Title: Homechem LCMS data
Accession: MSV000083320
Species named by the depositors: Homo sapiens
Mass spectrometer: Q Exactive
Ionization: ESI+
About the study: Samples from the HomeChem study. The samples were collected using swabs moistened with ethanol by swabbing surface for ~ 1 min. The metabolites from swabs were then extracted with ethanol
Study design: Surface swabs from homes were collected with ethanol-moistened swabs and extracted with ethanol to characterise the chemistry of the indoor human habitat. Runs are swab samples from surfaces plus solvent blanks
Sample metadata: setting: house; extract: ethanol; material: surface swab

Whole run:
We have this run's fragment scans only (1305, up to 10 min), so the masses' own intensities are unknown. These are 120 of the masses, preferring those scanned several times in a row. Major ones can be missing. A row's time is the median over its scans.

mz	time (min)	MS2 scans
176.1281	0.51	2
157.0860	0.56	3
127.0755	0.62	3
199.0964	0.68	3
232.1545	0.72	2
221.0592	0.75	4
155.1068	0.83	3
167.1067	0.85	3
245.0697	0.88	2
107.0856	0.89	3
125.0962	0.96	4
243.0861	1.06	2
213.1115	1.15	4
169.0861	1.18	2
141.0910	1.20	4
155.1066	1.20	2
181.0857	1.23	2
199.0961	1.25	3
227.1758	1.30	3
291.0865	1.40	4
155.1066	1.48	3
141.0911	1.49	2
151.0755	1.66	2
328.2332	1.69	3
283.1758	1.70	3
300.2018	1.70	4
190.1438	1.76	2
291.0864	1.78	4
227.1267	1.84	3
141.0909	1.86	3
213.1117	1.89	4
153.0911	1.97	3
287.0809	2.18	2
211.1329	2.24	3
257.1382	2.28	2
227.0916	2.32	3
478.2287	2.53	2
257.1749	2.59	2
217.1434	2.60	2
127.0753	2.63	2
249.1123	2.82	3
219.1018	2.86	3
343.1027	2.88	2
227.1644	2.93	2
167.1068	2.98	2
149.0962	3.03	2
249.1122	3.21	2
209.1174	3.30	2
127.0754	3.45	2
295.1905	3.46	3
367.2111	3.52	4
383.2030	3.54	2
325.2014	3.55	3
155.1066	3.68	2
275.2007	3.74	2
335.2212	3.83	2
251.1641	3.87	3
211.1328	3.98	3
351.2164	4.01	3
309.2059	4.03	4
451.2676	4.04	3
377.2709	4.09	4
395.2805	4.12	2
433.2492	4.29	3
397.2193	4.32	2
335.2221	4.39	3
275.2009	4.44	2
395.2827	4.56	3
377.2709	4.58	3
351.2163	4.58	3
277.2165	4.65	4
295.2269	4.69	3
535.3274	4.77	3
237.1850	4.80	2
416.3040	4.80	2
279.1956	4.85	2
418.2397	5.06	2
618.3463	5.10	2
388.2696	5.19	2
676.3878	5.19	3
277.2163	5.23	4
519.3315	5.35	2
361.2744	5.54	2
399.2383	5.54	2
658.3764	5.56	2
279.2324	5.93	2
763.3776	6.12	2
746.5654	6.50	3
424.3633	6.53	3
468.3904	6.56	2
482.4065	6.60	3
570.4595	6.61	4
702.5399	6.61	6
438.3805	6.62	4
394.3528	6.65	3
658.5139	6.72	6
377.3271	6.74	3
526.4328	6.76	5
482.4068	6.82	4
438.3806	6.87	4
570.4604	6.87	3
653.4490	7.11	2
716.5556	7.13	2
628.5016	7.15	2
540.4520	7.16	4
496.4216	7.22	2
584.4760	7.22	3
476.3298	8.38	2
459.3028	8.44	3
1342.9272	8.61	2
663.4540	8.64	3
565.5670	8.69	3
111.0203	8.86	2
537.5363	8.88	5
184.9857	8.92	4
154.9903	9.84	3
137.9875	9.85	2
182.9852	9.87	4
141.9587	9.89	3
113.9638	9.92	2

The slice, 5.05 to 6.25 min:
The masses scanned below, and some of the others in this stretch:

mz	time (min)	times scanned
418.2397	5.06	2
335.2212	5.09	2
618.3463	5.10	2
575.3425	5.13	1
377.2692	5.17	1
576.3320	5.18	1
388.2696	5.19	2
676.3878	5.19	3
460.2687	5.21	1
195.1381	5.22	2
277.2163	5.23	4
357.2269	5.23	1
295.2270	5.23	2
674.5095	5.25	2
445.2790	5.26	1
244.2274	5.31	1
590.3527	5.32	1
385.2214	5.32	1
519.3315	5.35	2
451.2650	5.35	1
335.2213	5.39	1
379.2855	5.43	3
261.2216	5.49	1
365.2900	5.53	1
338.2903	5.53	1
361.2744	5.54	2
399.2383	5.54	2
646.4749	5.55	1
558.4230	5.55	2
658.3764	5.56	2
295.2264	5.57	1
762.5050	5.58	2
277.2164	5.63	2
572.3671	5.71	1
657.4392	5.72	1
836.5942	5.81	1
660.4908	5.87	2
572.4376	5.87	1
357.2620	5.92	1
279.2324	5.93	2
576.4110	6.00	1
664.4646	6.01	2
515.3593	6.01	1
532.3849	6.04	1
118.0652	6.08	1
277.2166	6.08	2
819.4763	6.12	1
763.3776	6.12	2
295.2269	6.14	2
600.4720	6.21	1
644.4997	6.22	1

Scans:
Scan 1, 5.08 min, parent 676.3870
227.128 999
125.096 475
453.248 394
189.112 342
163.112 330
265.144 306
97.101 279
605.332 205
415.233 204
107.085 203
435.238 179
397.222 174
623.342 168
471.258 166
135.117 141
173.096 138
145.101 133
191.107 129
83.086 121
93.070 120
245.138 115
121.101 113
Small ions: 163.112 C11H15O+, 135.117 C10H15+, 125.096 C8H13O+, 107.085 C8H11+, 97.101 C7H13+. No formula scored well. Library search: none.

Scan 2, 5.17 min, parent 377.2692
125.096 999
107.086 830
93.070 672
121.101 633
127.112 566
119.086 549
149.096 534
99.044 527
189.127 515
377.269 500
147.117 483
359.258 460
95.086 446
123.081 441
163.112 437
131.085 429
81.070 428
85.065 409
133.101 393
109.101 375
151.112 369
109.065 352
Mass differences fit H2O to 359.258. Best ion formula, uncertain: C23H37O4+. A better scan would help confirm this. Estimated probability 0.78.

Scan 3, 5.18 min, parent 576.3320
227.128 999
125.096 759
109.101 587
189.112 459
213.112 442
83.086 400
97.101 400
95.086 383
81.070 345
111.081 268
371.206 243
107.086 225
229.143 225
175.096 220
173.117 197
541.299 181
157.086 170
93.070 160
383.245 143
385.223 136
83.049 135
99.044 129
Candidate ion formulas, none certain: C35H46NO6+ 0.64. Assuming C35H46NO6+: fragments: 227.128 C12H19O4+, 213.112 C11H17O4+, 189.112 C9H17O4+, 125.096 C8H13O+, 109.101 C8H13+, 83.086 C6H11+. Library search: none.

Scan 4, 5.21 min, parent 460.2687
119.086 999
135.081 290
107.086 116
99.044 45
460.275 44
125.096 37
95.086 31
Best ion formula, uncertain: C26H38NO6+. A better scan would help confirm this. Estimated probability 0.69.

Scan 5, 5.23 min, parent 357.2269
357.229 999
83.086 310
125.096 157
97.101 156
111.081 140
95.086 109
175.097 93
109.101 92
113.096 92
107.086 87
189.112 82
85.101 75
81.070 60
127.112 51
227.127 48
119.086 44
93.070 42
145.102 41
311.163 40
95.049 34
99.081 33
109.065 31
C19H33O6+; most likely C19H32O6 as [M+H]+. No structure assigned. A better scan would help confirm this. Estimated probability 0.73.

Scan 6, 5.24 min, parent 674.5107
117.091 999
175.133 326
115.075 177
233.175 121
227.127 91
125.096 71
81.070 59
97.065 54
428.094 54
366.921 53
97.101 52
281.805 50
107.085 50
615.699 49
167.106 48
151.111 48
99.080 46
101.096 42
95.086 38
Small ions: 125.096 C8H13O+, 117.091 C6H13O2+, 115.075 C6H11O2+, 97.065 C6H9O+, 81.070 C6H9+. Candidate ion formulas, none certain: C39H68N3O6+ 0.43; C37H73NO7P+ 0.28. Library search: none.

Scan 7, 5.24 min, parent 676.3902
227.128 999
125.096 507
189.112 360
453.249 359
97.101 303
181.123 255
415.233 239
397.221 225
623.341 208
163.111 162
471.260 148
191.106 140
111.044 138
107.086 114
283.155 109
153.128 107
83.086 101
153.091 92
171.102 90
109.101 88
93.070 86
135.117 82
Best ion formula, uncertain: C33H58NO13+. Another ion of the same compound would help confirm this. Estimated probability 0.67.

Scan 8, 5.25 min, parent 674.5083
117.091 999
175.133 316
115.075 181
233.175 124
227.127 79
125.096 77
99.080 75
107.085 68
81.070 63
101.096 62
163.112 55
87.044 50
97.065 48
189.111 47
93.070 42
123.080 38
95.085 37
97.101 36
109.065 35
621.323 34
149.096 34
Fragments: 233.175 C12H25O4+, 175.133 C9H19O3+, 117.091 C6H13O2+, 115.075 C6H11O2+. [M+NH4]+ of C33H68O12; best candidate, uncertain: PPG (11), CC(O)COC(C)COC(C)COC(C)COC(C)COC(C)COC(C)COC(C)COC(C)COC(C)COC(C)CO. Estimated probability 0.68. Class: Organooxygen compounds.
Possible structures for C33H68O12 [M+NH4]+ (probability):
  PPG (11), CC(O)COC(C)COC(C)COC(C)COC(C)COC(C)COC(C)COC(C)COC(C)COC(C)COC(C)CO (0.68)
  something else (0.32)

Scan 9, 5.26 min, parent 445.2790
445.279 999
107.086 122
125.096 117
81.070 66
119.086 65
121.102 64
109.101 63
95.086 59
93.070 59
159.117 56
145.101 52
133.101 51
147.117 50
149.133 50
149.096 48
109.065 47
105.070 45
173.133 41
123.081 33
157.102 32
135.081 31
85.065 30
Best ion formula, uncertain: C19H37N6O6+. A better scan would help confirm this. Estimated probability 0.70.

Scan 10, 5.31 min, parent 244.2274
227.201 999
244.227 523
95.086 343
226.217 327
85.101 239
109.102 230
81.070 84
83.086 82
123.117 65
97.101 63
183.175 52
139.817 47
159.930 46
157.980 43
Mass differences fit NH3 to 227.201, H2O to 226.217. Peaks explained: 227.201 C14H27O2+, 95.086 C7H11+. [M+H]+ of C14H29NO2; a weak lead is N-lauroylethanolamine, CCCCCCCCCCCC(=O)NCCO or something close to it. Estimated probability 0.52. Class: Organonitrogen compounds.

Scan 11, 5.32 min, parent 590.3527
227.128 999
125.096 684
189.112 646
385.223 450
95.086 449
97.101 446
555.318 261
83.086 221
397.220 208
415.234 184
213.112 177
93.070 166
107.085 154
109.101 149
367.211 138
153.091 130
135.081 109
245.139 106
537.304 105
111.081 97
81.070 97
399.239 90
Small ions: 125.096 C8H13O+, 97.101 C7H13+, 95.086 C7H11+, 93.070 C7H9+, 83.086 C6H11+. Candidate ion formulas, none certain: C29H52NO11+ 0.40. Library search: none.

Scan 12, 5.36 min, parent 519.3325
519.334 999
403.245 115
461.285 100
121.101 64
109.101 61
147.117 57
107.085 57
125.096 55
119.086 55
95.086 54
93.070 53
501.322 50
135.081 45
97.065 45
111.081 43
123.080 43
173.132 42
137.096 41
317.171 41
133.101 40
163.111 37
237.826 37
Mass differences fit H2O to 501.322. Assigned ions: 121.101 C9H13+, 109.101 C8H13+. Best ion formula, uncertain: C30H47O7+. Estimated probability 0.76.
Possible structures for C30H46O7 [M+H]+ (probability):
  Cucurbitacin F, CC(C)(O)C=CC(=O)C(C)(O)C1C(O)CC2(C)C3CC=C4C(CC(O)C(O)C4(C)C)C3(C)C(=O)CC12C (0.19)
  Cucurbitacin R, CC(C)(O)CCC(=O)C(C)(O)C1C(O)CC2(C)C3CC=C4C(CC(O)C(=O)C4(C)C)C3(C)C(=O)CC12C (0.07)
  CC(C)(O)C=CC(=O)C(C)(O)C1C(O)CC2(C)C3CC=C4C(CC(O)C(=O)C4(C)C)C3(C)C(O)CC12C (0.03)
  something else (0.71)

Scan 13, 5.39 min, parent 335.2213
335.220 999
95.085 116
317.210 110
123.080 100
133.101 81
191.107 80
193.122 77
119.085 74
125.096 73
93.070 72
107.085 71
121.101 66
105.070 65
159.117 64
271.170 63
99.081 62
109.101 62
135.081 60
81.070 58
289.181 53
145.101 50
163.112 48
Mass differences fit H2O to 317.210. Small ions: 133.101 C10H13+, 125.096 C8H13O+, 123.080 C8H11O+, 119.085 C9H11+, 95.085 C7H11+. Candidate ion formulas, none certain: C15H32ClN4O2+ 0.09. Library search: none.

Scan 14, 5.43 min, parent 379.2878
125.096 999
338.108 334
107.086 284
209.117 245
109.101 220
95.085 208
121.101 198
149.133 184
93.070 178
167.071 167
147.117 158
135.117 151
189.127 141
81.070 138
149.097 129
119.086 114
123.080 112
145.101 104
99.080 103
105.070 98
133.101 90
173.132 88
Small ions: 125.096 C8H13O+, 121.101 C9H13+, 109.101 C8H13+, 107.086 C8H11+, 95.085 C7H11+. No formula scored well. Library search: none.

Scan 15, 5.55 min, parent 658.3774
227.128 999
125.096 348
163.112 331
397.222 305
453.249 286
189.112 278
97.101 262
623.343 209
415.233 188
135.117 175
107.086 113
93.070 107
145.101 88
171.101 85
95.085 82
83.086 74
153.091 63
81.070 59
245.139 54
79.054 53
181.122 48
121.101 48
Best ion formula, uncertain: C33H56NO12+. A better scan would help confirm this. Estimated probability 0.72.

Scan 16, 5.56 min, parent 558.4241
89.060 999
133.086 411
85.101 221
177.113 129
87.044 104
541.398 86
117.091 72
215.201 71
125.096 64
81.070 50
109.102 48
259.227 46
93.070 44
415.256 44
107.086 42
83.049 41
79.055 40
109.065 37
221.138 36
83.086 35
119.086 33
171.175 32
Assigned product ions: 177.113 C8H17O4+, 133.086 C6H13O3+, 89.060 C4H9O2+, 85.101 C6H13+. [M+NH4]+ of C27H56O10; best candidate, uncertain: CCCCCCCCCOCCOCCOCCOCCOCCOCCOCCOCCOCCO. Estimated probability 0.67. Class: Organooxygen compounds.
Possible structures for C27H56O10 [M+NH4]+ (probability):
  CCCCCCCCCOCCOCCOCCOCCOCCOCCOCCOCCOCCO (0.67)
  something else (0.33)

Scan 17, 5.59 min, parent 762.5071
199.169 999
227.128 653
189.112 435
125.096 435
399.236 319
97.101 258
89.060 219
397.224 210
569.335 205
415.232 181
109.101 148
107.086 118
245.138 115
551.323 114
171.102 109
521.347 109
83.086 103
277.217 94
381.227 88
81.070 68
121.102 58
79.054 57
Small ions: 125.096 C8H13O+, 109.101 C8H13+, 107.086 C8H11+, 97.101 C7H13+, 89.060 C4H9O2+. No formula scored well. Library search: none.

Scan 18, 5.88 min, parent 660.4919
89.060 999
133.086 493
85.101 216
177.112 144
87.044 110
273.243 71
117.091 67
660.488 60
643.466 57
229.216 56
Peaks explained: 133.086 C6H13O3+, 89.060 C4H9O2+. [M+NH4]+ of C32H66O12; a weak lead is CCCCCCCCCCOCCOCCOCCOCCOCCOCCOCCOCCOCCOCCOCCO or something close to it. Estimated probability 0.59. Class: Organooxygen compounds.

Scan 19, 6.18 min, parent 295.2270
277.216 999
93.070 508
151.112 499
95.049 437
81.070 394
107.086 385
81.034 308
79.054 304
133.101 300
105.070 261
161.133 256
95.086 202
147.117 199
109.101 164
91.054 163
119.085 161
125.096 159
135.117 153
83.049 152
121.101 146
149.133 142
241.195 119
Mass differences fit H2O to 277.216, 3 H2O to 241.195. Peaks explained: 277.216 C18H29O2+, 151.112 C10H15O+, 95.049 C6H7O+, 93.070 C7H9+. C18H31O3+; most likely C18H30O3 as [M+H]+. No structure assigned. Estimated probability 0.97. Class: Fatty Acyls.

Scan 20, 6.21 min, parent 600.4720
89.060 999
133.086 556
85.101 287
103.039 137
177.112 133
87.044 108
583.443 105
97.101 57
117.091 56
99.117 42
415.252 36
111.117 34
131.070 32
Small ions: 133.086 C6H13O3+, 103.039 C4H7O3+, 89.060 C4H9O2+, 87.044 C4H7O2+, 85.101 C6H13+. No formula scored well. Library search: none.

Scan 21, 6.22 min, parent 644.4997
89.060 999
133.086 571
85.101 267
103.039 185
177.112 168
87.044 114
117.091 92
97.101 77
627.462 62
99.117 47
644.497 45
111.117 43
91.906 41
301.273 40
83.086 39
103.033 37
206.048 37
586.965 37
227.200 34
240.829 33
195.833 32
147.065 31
Small ions: 133.086 C6H13O3+, 103.039 C4H7O3+, 89.060 C4H9O2+, 87.044 C4H7O2+, 85.101 C6H13+. No formula scored well. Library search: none.

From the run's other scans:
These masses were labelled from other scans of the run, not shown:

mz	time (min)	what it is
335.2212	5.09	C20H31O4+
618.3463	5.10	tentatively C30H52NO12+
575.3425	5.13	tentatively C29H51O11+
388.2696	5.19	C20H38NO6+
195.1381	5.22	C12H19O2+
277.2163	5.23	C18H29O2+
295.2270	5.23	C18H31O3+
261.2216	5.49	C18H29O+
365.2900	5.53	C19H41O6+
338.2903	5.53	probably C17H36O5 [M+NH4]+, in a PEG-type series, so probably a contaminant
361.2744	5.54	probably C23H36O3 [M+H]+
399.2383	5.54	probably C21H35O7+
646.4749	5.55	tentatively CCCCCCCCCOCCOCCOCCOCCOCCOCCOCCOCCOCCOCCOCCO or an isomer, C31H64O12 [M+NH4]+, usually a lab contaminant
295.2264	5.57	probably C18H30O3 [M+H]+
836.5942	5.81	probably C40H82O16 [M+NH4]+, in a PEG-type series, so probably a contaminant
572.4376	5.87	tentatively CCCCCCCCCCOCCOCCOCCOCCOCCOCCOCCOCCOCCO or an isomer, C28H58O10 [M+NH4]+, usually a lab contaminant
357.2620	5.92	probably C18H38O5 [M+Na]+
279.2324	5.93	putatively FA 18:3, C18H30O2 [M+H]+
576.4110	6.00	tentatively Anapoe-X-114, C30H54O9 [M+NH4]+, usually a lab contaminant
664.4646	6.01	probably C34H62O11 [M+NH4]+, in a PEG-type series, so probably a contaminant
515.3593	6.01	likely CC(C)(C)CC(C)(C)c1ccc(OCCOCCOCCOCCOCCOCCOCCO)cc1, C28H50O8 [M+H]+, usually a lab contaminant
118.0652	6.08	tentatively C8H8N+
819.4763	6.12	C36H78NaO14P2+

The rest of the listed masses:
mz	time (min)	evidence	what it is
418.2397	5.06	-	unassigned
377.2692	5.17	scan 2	tentatively C23H37O4+
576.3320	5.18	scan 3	unassigned
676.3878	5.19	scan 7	tentatively C33H58NO13+
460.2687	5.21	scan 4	tentatively C26H38NO6+
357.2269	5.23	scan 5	probably C19H32O6 [M+H]+
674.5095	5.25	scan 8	tentatively PPG (11), C33H68O12 [M+NH4]+, usually a lab contaminant
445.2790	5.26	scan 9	tentatively C19H37N6O6+
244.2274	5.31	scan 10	tentatively N-lauroylethanolamine or an isomer, C14H29NO2 [M+H]+
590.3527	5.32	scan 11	unassigned
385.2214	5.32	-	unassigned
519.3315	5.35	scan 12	tentatively C30H47O7+
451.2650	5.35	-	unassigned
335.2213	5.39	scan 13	unassigned
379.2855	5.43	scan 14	unassigned
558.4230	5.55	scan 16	tentatively CCCCCCCCCOCCOCCOCCOCCOCCOCCOCCOCCOCCO, C27H56O10 [M+NH4]+, usually a lab contaminant
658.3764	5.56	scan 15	tentatively C33H56NO12+
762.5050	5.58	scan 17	unassigned
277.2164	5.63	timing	probably [M+H-H2O]+ of the molecule that gives 295.2264 (C18H30O3)
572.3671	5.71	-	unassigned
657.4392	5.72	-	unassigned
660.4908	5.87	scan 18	tentatively CCCCCCCCCCOCCOCCOCCOCCOCCOCCOCCOCCOCCOCCOCCO or an isomer, C32H66O12 [M+NH4]+, usually a lab contaminant
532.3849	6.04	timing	probably [M+NH4]+ of the molecule that gives 515.3593 (C28H50O8), usually a lab contaminant
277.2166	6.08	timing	probably [M+H-H2O]+ of the molecule that gives 295.2269 (C18H30O3)
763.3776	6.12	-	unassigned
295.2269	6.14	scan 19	probably C18H30O3 [M+H]+
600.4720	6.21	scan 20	unassigned
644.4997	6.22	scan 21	unassigned

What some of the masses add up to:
- At 5.57 min, 2 masses probably come from one molecule, C18H30O3: 295.2264 [M+H]+ and 277.2164 [M+H-H2O]+.
- At 6.01 min, 2 masses probably come from one molecule, likely CC(C)(C)CC(C)(C)c1ccc(OCCOCCOCCOCCOCCOCCOCCO)cc1 (C28H50O8), usually a lab contaminant: 515.3593 [M+H]+ and 532.3849 [M+NH4]+.
- At 6.14 min, 2 masses probably come from one molecule, C18H30O3: 295.2269 [M+H]+ and 277.2166 [M+H-H2O]+.